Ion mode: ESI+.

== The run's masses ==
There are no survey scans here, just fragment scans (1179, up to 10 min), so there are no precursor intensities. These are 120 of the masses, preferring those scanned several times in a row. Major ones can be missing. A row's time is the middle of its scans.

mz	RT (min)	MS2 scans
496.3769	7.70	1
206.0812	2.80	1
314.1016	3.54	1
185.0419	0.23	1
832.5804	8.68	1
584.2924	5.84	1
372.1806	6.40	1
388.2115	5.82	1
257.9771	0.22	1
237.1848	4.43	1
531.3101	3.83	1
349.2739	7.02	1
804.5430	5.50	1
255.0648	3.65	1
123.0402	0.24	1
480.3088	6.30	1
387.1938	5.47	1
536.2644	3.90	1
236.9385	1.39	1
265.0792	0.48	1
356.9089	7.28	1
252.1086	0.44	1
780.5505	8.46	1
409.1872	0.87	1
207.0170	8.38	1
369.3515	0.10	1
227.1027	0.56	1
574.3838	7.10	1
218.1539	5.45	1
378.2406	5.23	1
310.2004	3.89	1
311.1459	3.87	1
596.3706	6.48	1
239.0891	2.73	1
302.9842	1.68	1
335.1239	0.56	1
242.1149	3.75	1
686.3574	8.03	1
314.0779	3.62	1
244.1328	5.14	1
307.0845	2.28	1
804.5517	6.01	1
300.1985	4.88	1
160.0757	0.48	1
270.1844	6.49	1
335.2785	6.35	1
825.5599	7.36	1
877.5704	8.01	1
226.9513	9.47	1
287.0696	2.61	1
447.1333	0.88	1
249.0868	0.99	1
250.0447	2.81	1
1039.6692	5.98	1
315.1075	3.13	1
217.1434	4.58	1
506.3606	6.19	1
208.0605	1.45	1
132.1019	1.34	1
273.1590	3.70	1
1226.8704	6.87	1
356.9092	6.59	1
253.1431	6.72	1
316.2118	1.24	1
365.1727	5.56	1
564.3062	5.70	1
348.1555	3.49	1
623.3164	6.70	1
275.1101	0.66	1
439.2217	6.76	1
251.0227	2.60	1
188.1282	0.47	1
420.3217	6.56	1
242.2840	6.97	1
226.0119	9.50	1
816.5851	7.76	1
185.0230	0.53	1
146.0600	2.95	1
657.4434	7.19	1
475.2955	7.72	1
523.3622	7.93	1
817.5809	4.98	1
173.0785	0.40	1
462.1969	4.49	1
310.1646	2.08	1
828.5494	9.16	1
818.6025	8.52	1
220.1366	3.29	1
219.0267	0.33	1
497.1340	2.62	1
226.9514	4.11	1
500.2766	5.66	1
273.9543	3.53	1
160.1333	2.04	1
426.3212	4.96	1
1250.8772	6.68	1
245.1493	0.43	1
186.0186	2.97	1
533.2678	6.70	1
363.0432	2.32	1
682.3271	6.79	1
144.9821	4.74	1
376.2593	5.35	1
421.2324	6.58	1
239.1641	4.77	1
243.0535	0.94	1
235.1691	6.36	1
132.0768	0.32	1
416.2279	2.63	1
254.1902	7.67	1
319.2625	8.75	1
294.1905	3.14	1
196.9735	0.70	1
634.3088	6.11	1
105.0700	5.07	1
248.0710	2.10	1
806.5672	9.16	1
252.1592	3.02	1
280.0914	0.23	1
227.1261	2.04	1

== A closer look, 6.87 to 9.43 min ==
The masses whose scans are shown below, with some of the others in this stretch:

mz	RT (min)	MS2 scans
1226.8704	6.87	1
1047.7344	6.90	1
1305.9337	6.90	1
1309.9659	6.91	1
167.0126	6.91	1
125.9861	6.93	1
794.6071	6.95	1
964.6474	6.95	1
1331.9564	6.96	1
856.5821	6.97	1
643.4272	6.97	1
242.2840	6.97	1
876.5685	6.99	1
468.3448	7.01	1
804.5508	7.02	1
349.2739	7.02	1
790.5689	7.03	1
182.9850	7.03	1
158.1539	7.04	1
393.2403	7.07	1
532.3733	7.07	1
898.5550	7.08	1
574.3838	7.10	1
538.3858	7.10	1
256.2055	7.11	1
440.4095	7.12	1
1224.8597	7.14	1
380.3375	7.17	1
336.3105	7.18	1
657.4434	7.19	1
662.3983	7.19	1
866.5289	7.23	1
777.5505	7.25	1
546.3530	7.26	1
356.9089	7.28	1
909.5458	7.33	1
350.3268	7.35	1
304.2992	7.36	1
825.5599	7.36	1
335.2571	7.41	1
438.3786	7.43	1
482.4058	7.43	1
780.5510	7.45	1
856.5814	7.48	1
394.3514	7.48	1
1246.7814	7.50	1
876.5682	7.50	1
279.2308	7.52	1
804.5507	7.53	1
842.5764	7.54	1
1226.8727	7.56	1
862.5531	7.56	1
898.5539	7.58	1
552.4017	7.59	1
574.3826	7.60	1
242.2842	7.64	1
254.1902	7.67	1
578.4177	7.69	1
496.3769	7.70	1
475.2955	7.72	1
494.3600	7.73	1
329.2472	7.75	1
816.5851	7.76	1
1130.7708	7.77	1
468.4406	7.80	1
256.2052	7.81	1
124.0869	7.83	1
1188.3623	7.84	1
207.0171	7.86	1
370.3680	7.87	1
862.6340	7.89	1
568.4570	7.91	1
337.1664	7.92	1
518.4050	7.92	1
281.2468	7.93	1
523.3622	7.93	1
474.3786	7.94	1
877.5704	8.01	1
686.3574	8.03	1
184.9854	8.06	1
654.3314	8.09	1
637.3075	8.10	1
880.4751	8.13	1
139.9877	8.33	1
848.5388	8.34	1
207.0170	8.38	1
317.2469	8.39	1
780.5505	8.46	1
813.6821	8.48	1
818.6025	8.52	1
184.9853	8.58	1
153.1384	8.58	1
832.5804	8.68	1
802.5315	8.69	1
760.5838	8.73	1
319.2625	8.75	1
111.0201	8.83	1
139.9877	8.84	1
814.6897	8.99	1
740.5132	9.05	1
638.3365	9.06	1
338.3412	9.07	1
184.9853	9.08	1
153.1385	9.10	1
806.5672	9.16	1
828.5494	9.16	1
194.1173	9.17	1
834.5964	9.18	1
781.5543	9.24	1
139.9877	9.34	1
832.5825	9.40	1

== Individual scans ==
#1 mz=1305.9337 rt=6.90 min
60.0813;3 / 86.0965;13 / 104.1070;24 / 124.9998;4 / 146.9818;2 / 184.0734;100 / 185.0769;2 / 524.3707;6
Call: Low-mass fragments fit 104.1070 C5H14NO+, 86.0965 C5H12N+. Possible markers: 104.1070 (choline).

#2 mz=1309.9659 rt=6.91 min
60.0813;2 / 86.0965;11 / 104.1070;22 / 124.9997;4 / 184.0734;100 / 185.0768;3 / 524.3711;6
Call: Low-mass fragments fit 104.1070 C5H14NO+, 86.0965 C5H12N+. Possible markers: 104.1070 (choline).

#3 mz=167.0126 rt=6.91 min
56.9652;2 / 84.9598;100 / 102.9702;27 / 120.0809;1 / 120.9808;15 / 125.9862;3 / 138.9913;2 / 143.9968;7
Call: Reads as inorganic or metal-containing ion.

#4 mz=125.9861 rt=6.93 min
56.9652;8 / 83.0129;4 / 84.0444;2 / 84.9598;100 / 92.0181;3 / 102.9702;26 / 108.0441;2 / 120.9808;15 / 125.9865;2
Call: Probably not a sample metabolite as such: calcium adduct ion, CaC3H4NO2+.

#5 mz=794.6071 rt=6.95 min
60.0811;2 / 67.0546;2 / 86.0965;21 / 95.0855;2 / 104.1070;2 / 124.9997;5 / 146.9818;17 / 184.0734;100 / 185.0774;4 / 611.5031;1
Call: Likely formula C46H84NO7P ([M+H]+, ion C46H85NO7P+). Likely class: Glycerophospholipids.
Assigned peaks: m/z 184.0734 C5H15NO4P+ | m/z 124.9997 C2H6O4P+ | m/z 86.0965 C5H12N+

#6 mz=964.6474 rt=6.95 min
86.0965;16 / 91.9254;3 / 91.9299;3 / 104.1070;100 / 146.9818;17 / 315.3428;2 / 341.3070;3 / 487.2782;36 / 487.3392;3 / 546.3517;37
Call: Tentative composition C46H97N2O14P2+. The selected precursor is its M+1 isotope peak.

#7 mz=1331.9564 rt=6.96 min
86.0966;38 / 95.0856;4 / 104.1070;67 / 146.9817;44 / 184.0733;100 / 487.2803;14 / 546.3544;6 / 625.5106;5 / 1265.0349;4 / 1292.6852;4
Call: Low-mass fragments fit 104.1070 C5H14NO+, 86.0966 C5H12N+. Possible markers: 104.1070 (choline).

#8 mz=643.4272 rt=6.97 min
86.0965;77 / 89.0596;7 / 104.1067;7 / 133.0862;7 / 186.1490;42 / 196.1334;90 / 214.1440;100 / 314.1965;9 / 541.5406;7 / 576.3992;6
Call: [M+NH4]+ of C32H55N3O9; a weak lead is CCC1OC(=O)C(C(C)C)N(C)C(=O)C(C(C)C)OC(=O)C(C(C)C)N(C)C(=O)C(C(C)C)OC(=O)C(C(C)C)N(C)C1=O or something close to it. Likely class: Peptidomimetics.
Assigned peaks: m/z 314.1965 C16H28NO5+ | m/z 214.1440 C11H20NO3+ | m/z 196.1334 C11H18NO2+ | m/z 186.1490 C10H20NO2+ | m/z 104.1067 C5H14NO+ | m/z 86.0965 C5H12N+
Ranked candidates for C32H55N3O9 [M+NH4]+: CCC1OC(=O)C(C(C)C)N(C)C(=O)C(C(C)C)OC(=O)C(C(C)C)N(C)C(=O)C(C(C)C)OC(=O)C(C(C)C)N(C)C1=O, p=20% | enniatin B2, CC(C)C1NC(=O)C(C(C)C)OC(=O)C(C(C)C)N(C)C(=O)C(C(C)C)OC(=O)C(C(C)C)N(C)C(=O)C(C(C)C)OC1=O, p=16% | enniatin K1, CCC1C(=O)OC(C(C)C)C(=O)N(C)C(C(C)C)C(=O)OC(C(C)C)C(=O)N(C)C(C(C)C)C(=O)OC(C(C)C)C(=O)N1C, p=10% | not listed, p=54%

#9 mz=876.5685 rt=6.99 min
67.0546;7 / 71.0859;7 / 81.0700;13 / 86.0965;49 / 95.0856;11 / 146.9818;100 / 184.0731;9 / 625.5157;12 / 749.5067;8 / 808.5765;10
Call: Low-mass fragments fit 95.0856 C7H11+, 86.0965 C5H12N+, 81.0700 C6H9+, 71.0859 C5H11+, 67.0546 C5H7+.

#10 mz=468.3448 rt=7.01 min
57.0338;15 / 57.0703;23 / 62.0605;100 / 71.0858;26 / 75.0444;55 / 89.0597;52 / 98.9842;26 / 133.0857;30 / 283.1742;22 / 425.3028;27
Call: Probably LPE O-18:0, C23H50NO6P, as [M+H]+.
Assigned peaks: m/z 425.3028 C21H46O6P+ | m/z 98.9842 H4O4P+ | m/z 75.0444 C3H7O2+ | m/z 71.0858 C5H11+ | m/z 62.0605 C2H8NO+ | m/z 57.0703 C4H9+ | m/z 57.0338 C3H5O+

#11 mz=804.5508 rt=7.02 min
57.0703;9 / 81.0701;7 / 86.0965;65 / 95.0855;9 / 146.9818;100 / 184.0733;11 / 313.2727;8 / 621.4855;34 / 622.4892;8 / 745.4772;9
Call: A weak lead: PC 36:4, C44H80NO8P, [M+Na]+.
Assigned peaks: m/z 745.4772 C41H71NaO8P+ | m/z 313.2727 C19H37O3+ | m/z 146.9818 C2H5NaO4P+ | m/z 95.0855 C7H11+ | m/z 86.0965 C5H12N+ | m/z 81.0701 C6H9+ | m/z 57.0703 C4H9+

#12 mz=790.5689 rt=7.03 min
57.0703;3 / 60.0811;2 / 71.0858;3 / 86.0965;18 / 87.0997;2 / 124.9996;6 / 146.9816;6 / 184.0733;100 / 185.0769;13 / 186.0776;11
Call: Tentative composition C44H82NNaO7P+. Likely class: Glycerophospholipids.
Assigned peaks: m/z 146.9816 C2H5NaO4P+ | m/z 86.0965 C5H12N+

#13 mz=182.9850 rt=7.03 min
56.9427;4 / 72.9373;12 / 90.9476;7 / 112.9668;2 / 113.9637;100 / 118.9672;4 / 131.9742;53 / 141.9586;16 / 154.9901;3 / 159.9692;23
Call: Reads as inorganic or metal-containing ion.

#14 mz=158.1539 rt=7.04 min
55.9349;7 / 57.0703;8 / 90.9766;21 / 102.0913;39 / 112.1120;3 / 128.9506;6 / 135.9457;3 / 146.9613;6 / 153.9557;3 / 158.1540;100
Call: Likely formula C9H19NO ([M+H]+, ion C9H20NO+).
Assigned peaks: m/z 158.1540 C9H20NO+ precursor | m/z 112.1120 C7H14N+ | m/z 102.0913 C5H12NO+ | m/z 57.0703 C4H9+
Ranked candidates for C9H19NO [M+H]+: 3-methyl-N-(2-methylpropyl)butanamide, CC(C)CNC(=O)CC(C)C, p=6% | N-(2-methylpropyl)pentanamide, CCCCC(=O)NCC(C)C, p=6% | N,N-dibutylformamide, CCCCN(C=O)CCCC, p=5% | not listed, p=83%

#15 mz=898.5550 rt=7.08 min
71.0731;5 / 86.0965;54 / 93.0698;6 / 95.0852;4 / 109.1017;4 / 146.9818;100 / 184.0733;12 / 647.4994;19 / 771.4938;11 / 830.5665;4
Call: Low-mass fragments fit 93.0698 C7H9+, 86.0965 C5H12N+.

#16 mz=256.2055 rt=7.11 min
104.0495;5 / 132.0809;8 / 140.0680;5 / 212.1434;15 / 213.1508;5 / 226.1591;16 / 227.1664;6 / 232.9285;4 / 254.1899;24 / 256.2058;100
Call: Tentative composition C18H26N+.
Assigned peaks: m/z 256.2058 C18H26N+ precursor | m/z 227.1664 C16H21N+• | m/z 226.1591 C16H20N+ | m/z 213.1508 C15H19N+• | m/z 212.1434 C15H18N+ | m/z 132.0809 C9H10N+ | m/z 104.0495 C7H6N+

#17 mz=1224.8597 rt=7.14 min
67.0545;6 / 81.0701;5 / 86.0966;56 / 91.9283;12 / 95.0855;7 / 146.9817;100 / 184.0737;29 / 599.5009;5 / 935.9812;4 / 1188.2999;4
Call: Low-mass fragments fit 95.0855 C7H11+, 86.0966 C5H12N+, 81.0701 C6H9+, 67.0545 C5H7+.

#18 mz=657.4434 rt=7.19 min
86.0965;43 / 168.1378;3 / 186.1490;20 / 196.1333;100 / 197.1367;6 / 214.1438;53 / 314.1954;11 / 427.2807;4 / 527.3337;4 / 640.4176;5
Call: Neutral formula C33H57N3O9 ([M+NH4]+); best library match Enniatin B, SMILES CC(C)C1OC(=O)C(C(C)C)N(C)C(=O)C(C(C)C)OC(=O)C(C(C)C)N(C)C(=O)C(C(C)C)OC(=O)C(C(C)C)N(C)C1=O. Compound class: Organic acids and derivatives / Peptidomimetics.
Assigned peaks: m/z 527.3337 C27H47N2O8+ | m/z 427.2807 C22H39N2O6+ | m/z 314.1954 C16H28NO5+ | m/z 214.1438 C11H20NO3+ | m/z 196.1333 C11H18NO2+ | m/z 186.1490 C10H20NO2+ | m/z 168.1378 C10H18NO+ | m/z 86.0965 C5H12N+

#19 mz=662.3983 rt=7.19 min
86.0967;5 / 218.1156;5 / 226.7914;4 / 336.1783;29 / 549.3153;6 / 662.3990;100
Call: Appears at about the same time as scan 18, and the two masses fit one molecule, C33H57N3O9, as [M+NH4]+ there and [M+Na]+ here. [M+Na]+ of C33H57N3O9: Enniatin B, CC(C)C1OC(=O)C(C(C)C)N(C)C(=O)C(C(C)C)OC(=O)C(C(C)C)N(C)C(=O)C(C(C)C)OC(=O)C(C(C)C)N(C)C1=O, or an isomer much like it.
Assigned peaks: m/z 662.3990 C33H57N3NaO9+ precursor | m/z 336.1783 C16H27NNaO5+ | m/z 218.1156 C11H17NNaO2+ | m/z 86.0967 C5H12N+
Ranked candidates for C33H57N3O9 [M+Na]+: Enniatin B, CC(C)C1OC(=O)C(C(C)C)N(C)C(=O)C(C(C)C)OC(=O)C(C(C)C)N(C)C(=O)C(C(C)C)OC(=O)C(C(C)C)N(C)C1=O, p=44% | CCC(C)C1OC(=O)C(C(C)C)N(C)C(=O)C(C(C)C)OC(=O)C(C(C)C)N(C)C(=O)C(C(C)C)OC(=O)C(C(C)C)NC1=O, p=7% | CC(C)C1NC(=O)C(C(C)C)OC(=O)C(C(C)C)N(C)C(=O)C(C(C)C)OC(=O)C(C)(C(C)C)N(C)C(=O)C(C(C)C)OC1=O, p=4% | CCC(C)C1C(=O)OC(C(C)C)C(=O)N(C)C(CC)C(=O)OC(C(C)C)C(=O)N(C)C(C(C)C)C(=O)OC(C(C)C)C(=O)N1C (in silico), p=3% | not listed, p=42%

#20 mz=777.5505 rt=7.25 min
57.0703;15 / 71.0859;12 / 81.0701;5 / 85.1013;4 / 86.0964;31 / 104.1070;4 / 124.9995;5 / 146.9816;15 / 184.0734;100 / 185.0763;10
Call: Low-mass fragments fit 86.0964 C5H12N+, 71.0859 C5H11+, 57.0703 C4H9+.

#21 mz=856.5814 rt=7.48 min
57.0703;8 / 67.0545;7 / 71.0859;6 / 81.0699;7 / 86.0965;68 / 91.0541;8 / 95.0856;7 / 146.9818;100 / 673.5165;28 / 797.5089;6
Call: Lipid PC 40:6 (C48H84NO8P, [M+Na]+); chains and positions are not fixed.
Assigned peaks: m/z 797.5089 C45H75NaO8P+ | m/z 146.9818 C2H5NaO4P+ | m/z 95.0856 C7H11+ | m/z 91.0541 C7H7+ | m/z 86.0965 C5H12N+ | m/z 81.0699 C6H9+ | m/z 71.0859 C5H11+ | m/z 67.0545 C5H7+ | m/z 57.0703 C4H9+

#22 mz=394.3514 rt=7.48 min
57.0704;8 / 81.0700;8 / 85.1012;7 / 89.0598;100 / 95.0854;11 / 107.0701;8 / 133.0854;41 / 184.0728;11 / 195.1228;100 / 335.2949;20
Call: Likely formula C21H44O5 ([M+NH4]+, ion C21H48NO5+). Likely class: Organooxygen compounds.
Assigned peaks: m/z 195.1228 C8H19O5+ | m/z 107.0701 C4H11O3+ | m/z 95.0854 C7H11+ | m/z 85.1012 C6H13+ | m/z 81.0700 C6H9+ | m/z 57.0704 C4H9+
Ranked candidates for C21H44O5 [M+NH4]+: 2-[2-[2-(2-tridecoxyethoxy)ethoxy]ethoxy]ethanol, CCCCCCCCCCCCCOCCOCCOCCOCCO, p=13% | 2-[2-[2-(2-tridecan-7-yloxyethoxy)ethoxy]ethoxy]ethanol, CCCCCCC(CCCCCC)OCCOCCOCCOCCO, p=6% | CCCCCCCCCCCC(C)OCCOCCOCCOCCO (in silico), p=4% | not listed, p=77%

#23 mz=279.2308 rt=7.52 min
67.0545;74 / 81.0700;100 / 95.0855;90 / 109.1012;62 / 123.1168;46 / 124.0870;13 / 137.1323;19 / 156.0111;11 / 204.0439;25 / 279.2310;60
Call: Composition C18H31O2+; not identified further. Likely class: Fatty Acyls.
Assigned peaks: m/z 279.2310 C18H31O2+ precursor | m/z 137.1323 C10H17+ | m/z 123.1168 C9H15+ | m/z 109.1012 C8H13+ | m/z 95.0855 C7H11+ | m/z 81.0700 C6H9+ | m/z 67.0545 C5H7+

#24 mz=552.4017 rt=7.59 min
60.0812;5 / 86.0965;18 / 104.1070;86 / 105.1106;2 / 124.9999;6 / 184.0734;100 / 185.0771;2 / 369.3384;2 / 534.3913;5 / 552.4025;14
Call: Fragments are those of a lysophosphatidylcholine. Mass fits LPC 20:0, C28H58NO7P, as [M+H]+.
Assigned peaks: m/z 552.4025 C28H59NO7P+ precursor | m/z 534.3913 C28H57NO6P+ | m/z 184.0734 C5H15NO4P+ | m/z 124.9999 C2H6O4P+ | m/z 104.1070 C5H14NO+ | m/z 86.0965 C5H12N+ | m/z 60.0812 C3H10N+

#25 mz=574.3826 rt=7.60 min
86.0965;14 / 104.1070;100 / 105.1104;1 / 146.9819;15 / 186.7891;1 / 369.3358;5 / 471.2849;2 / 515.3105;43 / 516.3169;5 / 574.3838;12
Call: Elutes with scan 24, and the two masses fit one molecule, C28H58NO7P, as [M+H]+ there and [M+Na]+ here. So this ion is probably C28H58NNaO7P+.
Assigned peaks: m/z 574.3838 C28H58NNaO7P+ precursor | m/z 515.3105 C25H49NaO7P+ | m/z 369.3358 C23H45O3+ | m/z 146.9819 C2H5NaO4P+ | m/z 104.1070 C5H14NO+ | m/z 86.0965 C5H12N+

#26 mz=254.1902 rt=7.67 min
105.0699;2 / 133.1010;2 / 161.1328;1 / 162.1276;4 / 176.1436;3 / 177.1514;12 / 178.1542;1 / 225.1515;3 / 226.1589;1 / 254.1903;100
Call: Composition C18H24N+; not identified further. Likely class: Benzene and substituted derivatives.
Assigned peaks: m/z 254.1903 C18H24N+ precursor | m/z 226.1589 C16H20N+ | m/z 225.1515 C16H19N+• | m/z 177.1514 C12H19N+• | m/z 176.1436 C12H18N+ | m/z 162.1276 C11H16N+ | m/z 161.1328 C12H17+ | m/z 133.1010 C10H13+ | m/z 105.0699 C8H9+

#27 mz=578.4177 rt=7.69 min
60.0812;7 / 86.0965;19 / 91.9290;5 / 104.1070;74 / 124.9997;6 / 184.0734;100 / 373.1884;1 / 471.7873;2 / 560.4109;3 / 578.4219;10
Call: Level 3: LPC 22:1 | C30H60NO7P | [M+H]+. Double-bond position and branching are not determined.
Assigned peaks: m/z 578.4219 C30H61NO7P+ precursor | m/z 184.0734 C5H15NO4P+ | m/z 124.9997 C2H6O4P+ | m/z 104.1070 C5H14NO+ | m/z 86.0965 C5H12N+ | m/z 60.0812 C3H10N+

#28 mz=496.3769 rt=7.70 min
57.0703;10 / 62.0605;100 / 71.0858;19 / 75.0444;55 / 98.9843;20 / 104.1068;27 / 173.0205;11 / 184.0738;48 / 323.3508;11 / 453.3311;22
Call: Composition C25H55NO6P+; not identified further. Likely class: Glycerophospholipids.
Assigned peaks: m/z 184.0738 C5H15NO4P+ | m/z 173.0205 C3H10O6P+ | m/z 104.1068 C5H14NO+ | m/z 98.9843 H4O4P+ | m/z 75.0444 C3H7O2+ | m/z 71.0858 C5H11+ | m/z 62.0605 C2H8NO+ | m/z 57.0703 C4H9+

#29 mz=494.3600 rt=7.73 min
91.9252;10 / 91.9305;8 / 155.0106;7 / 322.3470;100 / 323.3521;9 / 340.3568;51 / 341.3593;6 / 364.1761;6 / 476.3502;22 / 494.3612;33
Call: [M+H]+ of C25H52NO6P. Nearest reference: LPE O-20:1; the fit is partial. Class: ether lysophosphatidylethanolamine.
Assigned peaks: m/z 494.3612 C25H53NO6P+ precursor | m/z 340.3568 C22H46NO+ | m/z 322.3470 C22H44N+ | m/z 155.0106 C3H8O5P+

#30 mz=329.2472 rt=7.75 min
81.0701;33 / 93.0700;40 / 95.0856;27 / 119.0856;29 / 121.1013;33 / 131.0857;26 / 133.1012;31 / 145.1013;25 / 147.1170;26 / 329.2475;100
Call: Composition C22H33O2+; not identified further.
Assigned peaks: m/z 329.2475 C22H33O2+ precursor | m/z 147.1170 C11H15+ | m/z 145.1013 C11H13+ | m/z 133.1012 C10H13+ | m/z 131.0857 C10H11+ | m/z 121.1013 C9H13+ | m/z 119.0856 C9H11+ | m/z 95.0856 C7H11+ | m/z 93.0700 C7H9+ | m/z 81.0701 C6H9+

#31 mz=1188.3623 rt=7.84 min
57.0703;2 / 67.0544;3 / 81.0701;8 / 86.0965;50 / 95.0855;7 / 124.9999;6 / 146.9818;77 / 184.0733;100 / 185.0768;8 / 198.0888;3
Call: Low-mass fragments fit 95.0855 C7H11+, 86.0965 C5H12N+, 81.0701 C6H9+.

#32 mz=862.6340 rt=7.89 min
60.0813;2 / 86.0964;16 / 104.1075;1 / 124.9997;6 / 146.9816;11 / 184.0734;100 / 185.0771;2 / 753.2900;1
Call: Likely formula C50H88NO8P ([M+H]+, ion C50H89NO8P+).
Assigned peaks: m/z 184.0734 C5H15NO4P+ | m/z 124.9997 C2H6O4P+ | m/z 86.0964 C5H12N+

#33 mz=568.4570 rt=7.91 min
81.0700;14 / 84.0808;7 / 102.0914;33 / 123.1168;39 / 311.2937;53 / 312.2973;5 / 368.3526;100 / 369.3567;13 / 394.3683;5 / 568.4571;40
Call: Likely formula C33H61NO6 ([M+H]+, ion C33H62NO6+). Likely class: Fatty Acyls.
Assigned peaks: m/z 568.4571 C33H62NO6+ precursor | m/z 394.3683 C25H48NO2+ | m/z 368.3526 C23H46NO2+ | m/z 311.2937 C20H39O2+ | m/z 123.1168 C9H15+ | m/z 102.0914 C5H12NO+ | m/z 84.0808 C5H10N+ | m/z 81.0700 C6H9+
Ranked candidates for C33H61NO6 [M+H]+: CCCCCCCCCCCCCCCCCC(=O)OCCN1C(C)(C)CC(OC(=O)CCC(=O)O)CC1(C)C (in silico), p=22% | not listed, p=78%

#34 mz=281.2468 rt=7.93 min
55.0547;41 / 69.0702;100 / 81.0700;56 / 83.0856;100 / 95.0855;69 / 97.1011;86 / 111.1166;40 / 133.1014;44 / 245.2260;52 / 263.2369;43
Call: Composition C18H33O2+; not identified further. Likely class: Fatty Acyls.
Assigned peaks: m/z 263.2369 C18H31O+ | m/z 245.2260 C18H29+ | m/z 133.1014 C10H13+ | m/z 111.1166 C8H15+ | m/z 97.1011 C7H13+ | m/z 95.0855 C7H11+ | m/z 83.0856 C6H11+ | m/z 81.0700 C6H9+ | m/z 69.0702 C5H9+ | m/z 55.0547 C4H7+

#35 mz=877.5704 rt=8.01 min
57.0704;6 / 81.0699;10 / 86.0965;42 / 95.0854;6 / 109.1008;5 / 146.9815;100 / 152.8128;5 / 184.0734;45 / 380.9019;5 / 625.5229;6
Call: Low-mass fragments fit 109.1008 C8H13+, 95.0854 C7H11+, 86.0965 C5H12N+, 81.0699 C6H9+, 57.0704 C4H9+.

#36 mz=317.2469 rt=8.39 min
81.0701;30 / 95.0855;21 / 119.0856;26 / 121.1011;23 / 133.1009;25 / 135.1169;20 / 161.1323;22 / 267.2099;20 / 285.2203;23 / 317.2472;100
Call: Composition C21H33O2+; not identified further.
Assigned peaks: m/z 317.2472 C21H33O2+ precursor | m/z 285.2203 C20H29O+ | m/z 267.2099 C20H27+ | m/z 161.1323 C12H17+ | m/z 135.1169 C10H15+ | m/z 133.1009 C10H13+ | m/z 121.1011 C9H13+ | m/z 119.0856 C9H11+ | m/z 95.0855 C7H11+ | m/z 81.0701 C6H9+

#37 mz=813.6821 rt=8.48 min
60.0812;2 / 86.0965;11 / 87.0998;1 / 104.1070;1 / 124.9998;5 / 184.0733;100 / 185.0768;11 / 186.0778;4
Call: sphingomyelin; SM 42:2;O2; C47H93N2O6P; [M+H]+.
Assigned peaks: m/z 184.0733 C5H15NO4P+ | m/z 124.9998 C2H6O4P+ | m/z 86.0965 C5H12N+

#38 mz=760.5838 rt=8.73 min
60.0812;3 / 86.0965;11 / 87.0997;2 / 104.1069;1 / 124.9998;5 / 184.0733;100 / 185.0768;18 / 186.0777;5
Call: PC 34:1, C42H82NO8P, [M+H]+; phosphatidylcholine by its class-specific fragments.
Assigned peaks: m/z 184.0733 C5H15NO4P+ | m/z 124.9998 C2H6O4P+ | m/z 86.0965 C5H12N+

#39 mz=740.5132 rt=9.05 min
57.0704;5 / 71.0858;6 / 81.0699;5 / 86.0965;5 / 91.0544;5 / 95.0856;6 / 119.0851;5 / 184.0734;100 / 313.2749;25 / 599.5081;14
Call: Low-mass fragments fit 119.0851 C9H11+, 95.0856 C7H11+, 86.0965 C5H12N+, 81.0699 C6H9+, 71.0858 C5H11+.

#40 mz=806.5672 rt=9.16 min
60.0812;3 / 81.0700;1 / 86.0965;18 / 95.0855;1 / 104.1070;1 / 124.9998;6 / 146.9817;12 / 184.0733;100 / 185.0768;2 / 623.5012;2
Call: Lipid PC 38:6 (C46H80NO8P, [M+H]+); chains and positions are not fixed.
Assigned peaks: m/z 184.0733 C5H15NO4P+ | m/z 124.9998 C2H6O4P+ | m/z 86.0965 C5H12N+

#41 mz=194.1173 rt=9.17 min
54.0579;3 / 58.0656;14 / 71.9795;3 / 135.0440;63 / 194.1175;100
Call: Likely formula C11H15NO2 ([M+H]+, ion C11H16NO2+).
Assigned peaks: m/z 194.1175 C11H16NO2+ precursor | m/z 135.0440 C8H7O2+ | m/z 58.0656 C3H8N+
Ranked candidates for C11H15NO2 [M+H]+: 1,3-Benzodioxolylbutanamine, CCC(N)Cc1ccc2c(c1)OCO2, p=22% | 3-[[ethyl(methyl)amino]methyl]benzoic acid, CCN(C)Cc1cccc(C(=O)O)c1, p=4% | CNC(C)Cc1cccc(C(=O)O)c1 (in silico), p=3% | not listed, p=71%

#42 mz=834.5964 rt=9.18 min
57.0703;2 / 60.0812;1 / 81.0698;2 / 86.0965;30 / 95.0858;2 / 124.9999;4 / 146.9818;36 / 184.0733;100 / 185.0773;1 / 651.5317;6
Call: Lipid PC 40:6 (C48H84NO8P, [M+H]+); chains and positions are not fixed.
Assigned peaks: m/z 651.5317 C36H76O7P+ | m/z 184.0733 C5H15NO4P+ | m/z 124.9999 C2H6O4P+ | m/z 86.0965 C5H12N+

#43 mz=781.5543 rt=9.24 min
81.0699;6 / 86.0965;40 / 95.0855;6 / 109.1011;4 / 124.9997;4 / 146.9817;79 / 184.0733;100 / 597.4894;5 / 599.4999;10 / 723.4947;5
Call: Tentative composition C42H80NNaO8P+. The selected precursor is its M+1 isotope peak.

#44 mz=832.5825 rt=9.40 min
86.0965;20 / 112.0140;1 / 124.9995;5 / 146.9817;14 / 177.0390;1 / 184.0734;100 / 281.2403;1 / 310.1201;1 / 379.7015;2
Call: Likely formula C48H82NO8P ([M+H]+, ion C48H83NO8P+). Likely class: Glycerophospholipids.
Assigned peaks: m/z 184.0734 C5H15NO4P+ | m/z 124.9995 C2H6O4P+ | m/z 86.0965 C5H12N+

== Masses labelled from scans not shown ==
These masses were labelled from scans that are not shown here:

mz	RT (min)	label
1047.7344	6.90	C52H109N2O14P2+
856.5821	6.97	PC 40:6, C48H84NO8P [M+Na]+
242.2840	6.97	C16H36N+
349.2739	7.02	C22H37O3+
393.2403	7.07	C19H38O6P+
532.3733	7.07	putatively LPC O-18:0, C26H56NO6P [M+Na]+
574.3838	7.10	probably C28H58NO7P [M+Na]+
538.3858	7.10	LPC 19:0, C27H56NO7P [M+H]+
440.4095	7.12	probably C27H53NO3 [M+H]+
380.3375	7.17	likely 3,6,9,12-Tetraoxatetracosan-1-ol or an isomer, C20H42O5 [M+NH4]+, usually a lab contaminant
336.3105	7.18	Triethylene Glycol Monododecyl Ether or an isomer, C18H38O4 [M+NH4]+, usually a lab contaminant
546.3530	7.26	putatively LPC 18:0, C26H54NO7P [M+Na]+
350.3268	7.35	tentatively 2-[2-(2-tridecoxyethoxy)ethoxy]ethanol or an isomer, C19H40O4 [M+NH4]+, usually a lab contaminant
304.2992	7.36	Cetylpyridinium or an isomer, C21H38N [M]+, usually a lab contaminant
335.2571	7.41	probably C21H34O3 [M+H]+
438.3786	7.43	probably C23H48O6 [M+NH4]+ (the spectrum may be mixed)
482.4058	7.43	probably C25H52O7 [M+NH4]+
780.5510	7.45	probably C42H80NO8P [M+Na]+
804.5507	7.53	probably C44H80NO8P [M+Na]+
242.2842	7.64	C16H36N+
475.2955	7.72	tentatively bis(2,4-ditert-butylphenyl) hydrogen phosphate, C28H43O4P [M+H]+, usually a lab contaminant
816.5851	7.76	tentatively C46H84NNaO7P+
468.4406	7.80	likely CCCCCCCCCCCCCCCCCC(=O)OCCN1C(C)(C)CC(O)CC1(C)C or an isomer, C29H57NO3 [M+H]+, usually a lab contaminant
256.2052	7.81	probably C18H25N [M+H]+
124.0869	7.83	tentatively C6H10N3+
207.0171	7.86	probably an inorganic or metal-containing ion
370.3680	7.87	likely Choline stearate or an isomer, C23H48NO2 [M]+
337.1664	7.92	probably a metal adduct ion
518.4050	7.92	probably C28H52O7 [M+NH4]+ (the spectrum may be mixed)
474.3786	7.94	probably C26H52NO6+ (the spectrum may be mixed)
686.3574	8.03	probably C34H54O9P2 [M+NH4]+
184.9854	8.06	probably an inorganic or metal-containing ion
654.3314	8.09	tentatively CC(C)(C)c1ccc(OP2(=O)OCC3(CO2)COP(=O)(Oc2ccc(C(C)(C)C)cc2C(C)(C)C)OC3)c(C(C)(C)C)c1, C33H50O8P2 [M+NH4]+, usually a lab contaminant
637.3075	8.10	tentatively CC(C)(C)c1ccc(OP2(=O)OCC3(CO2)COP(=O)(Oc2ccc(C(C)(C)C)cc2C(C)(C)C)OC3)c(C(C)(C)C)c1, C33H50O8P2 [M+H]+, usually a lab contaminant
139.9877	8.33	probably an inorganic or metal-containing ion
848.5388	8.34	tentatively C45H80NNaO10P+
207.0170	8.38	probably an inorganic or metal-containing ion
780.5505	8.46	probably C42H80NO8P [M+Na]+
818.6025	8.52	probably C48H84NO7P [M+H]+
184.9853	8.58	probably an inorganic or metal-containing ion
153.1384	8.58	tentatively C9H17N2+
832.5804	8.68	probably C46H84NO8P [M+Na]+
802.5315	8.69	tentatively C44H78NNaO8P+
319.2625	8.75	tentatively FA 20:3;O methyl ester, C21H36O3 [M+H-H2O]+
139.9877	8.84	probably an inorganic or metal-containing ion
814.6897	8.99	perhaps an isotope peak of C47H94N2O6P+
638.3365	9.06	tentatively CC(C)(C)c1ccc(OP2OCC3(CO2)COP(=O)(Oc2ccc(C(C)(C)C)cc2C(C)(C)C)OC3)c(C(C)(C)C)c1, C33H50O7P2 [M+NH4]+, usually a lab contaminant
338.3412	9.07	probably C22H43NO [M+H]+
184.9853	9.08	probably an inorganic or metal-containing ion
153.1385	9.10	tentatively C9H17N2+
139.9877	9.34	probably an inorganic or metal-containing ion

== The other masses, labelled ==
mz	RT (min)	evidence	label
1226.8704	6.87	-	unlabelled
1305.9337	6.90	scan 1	unlabelled
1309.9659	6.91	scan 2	unlabelled
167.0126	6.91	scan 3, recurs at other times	probably an inorganic or metal-containing ion (perhaps background, or a peak's tail)
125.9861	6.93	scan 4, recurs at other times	probably a calcium adduct ion (perhaps background, or a peak's tail)
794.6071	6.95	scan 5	probably C46H84NO7P [M+H]+
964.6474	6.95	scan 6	perhaps an isotope peak of C46H97N2O14P2+
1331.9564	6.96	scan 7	unlabelled
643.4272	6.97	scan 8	tentatively CCC1OC(=O)C(C(C)C)N(C)C(=O)C(C(C)C)OC(=O)C(C(C)C)N(C)C(=O)C(C(C)C)OC(=O)C(C(C)C)N(C)C1=O or an isomer, C32H55N3O9 [M+NH4]+
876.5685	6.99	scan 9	unlabelled
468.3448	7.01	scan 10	likely LPE O-18:0, C23H50NO6P [M+H]+
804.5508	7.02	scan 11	tentatively PC 36:4, C44H80NO8P [M+Na]+
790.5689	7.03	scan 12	tentatively C44H82NNaO7P+
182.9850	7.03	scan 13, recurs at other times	probably an inorganic or metal-containing ion (perhaps background, or a peak's tail)
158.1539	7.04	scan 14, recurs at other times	probably C9H19NO [M+H]+ (perhaps background, or a peak's tail)
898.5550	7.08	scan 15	unlabelled
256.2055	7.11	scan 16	tentatively C18H26N+
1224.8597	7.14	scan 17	unlabelled
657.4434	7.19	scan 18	putatively Enniatin B, C33H57N3O9 [M+NH4]+
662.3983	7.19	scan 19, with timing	probably [M+Na]+ of the molecule that gives 657.4434 (putatively Enniatin B)
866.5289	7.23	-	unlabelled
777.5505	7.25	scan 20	unlabelled
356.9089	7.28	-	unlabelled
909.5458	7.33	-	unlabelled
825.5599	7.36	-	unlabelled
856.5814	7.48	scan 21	PC 40:6, C48H84NO8P [M+Na]+
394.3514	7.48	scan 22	probably C21H44O5 [M+NH4]+
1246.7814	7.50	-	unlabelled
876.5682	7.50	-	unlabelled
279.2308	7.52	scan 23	C18H31O2+
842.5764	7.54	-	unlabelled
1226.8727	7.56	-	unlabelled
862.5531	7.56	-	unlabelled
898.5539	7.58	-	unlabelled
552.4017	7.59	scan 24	LPC 20:0, C28H58NO7P [M+H]+
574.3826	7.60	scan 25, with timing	probably [M+Na]+ of the molecule that gives 552.4017 (LPC 20:0)
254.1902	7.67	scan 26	C18H24N+
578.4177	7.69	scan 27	LPC 22:1, C30H60NO7P [M+H]+
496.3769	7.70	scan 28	C25H55NO6P+
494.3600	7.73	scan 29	tentatively LPE O-20:1 or an isomer, C25H52NO6P [M+H]+
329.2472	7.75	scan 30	C22H33O2+
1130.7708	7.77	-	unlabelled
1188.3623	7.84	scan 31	unlabelled
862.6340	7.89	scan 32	probably C50H88NO8P [M+H]+
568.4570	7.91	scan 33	probably C33H61NO6 [M+H]+
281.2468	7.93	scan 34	C18H33O2+
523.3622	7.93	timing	probably [M+Na]+ of the molecule that gives 518.4050 (C28H52O7)
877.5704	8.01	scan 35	unlabelled
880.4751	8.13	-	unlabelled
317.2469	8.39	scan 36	C21H33O2+
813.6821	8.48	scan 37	SM 42:2;O2, C47H93N2O6P [M+H]+
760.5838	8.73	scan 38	PC 34:1, C42H82NO8P [M+H]+
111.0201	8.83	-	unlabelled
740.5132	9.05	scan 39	unlabelled
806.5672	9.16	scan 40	PC 38:6, C46H80NO8P [M+H]+
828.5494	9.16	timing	probably [M+Na]+ of the molecule that gives 806.5672 (PC 38:6)
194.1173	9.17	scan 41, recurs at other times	probably C11H15NO2 [M+H]+ (perhaps background, or a peak's tail)
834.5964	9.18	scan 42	PC 40:6, C48H84NO8P [M+H]+
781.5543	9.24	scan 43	perhaps an isotope peak of C42H80NNaO8P+
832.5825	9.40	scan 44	probably C48H82NO8P [M+H]+

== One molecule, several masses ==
- At 7.19 min, 2 masses probably come from one molecule, putatively Enniatin B (C33H57N3O9): 657.4434 [M+NH4]+ and 662.3983 [M+Na]+.
- At 7.59 min, 2 masses probably come from one molecule, LPC 20:0 (C28H58NO7P): 552.4017 [M+H]+ and 574.3826 [M+Na]+.
- At 7.92 min, 2 masses probably come from one molecule, C28H52O7: 518.4050 [M+NH4]+ and 523.3622 [M+Na]+.
- At 9.16 min, 2 masses probably come from one molecule, PC 38:6 (C46H80NO8P): 806.5672 [M+H]+ and 828.5494 [M+Na]+.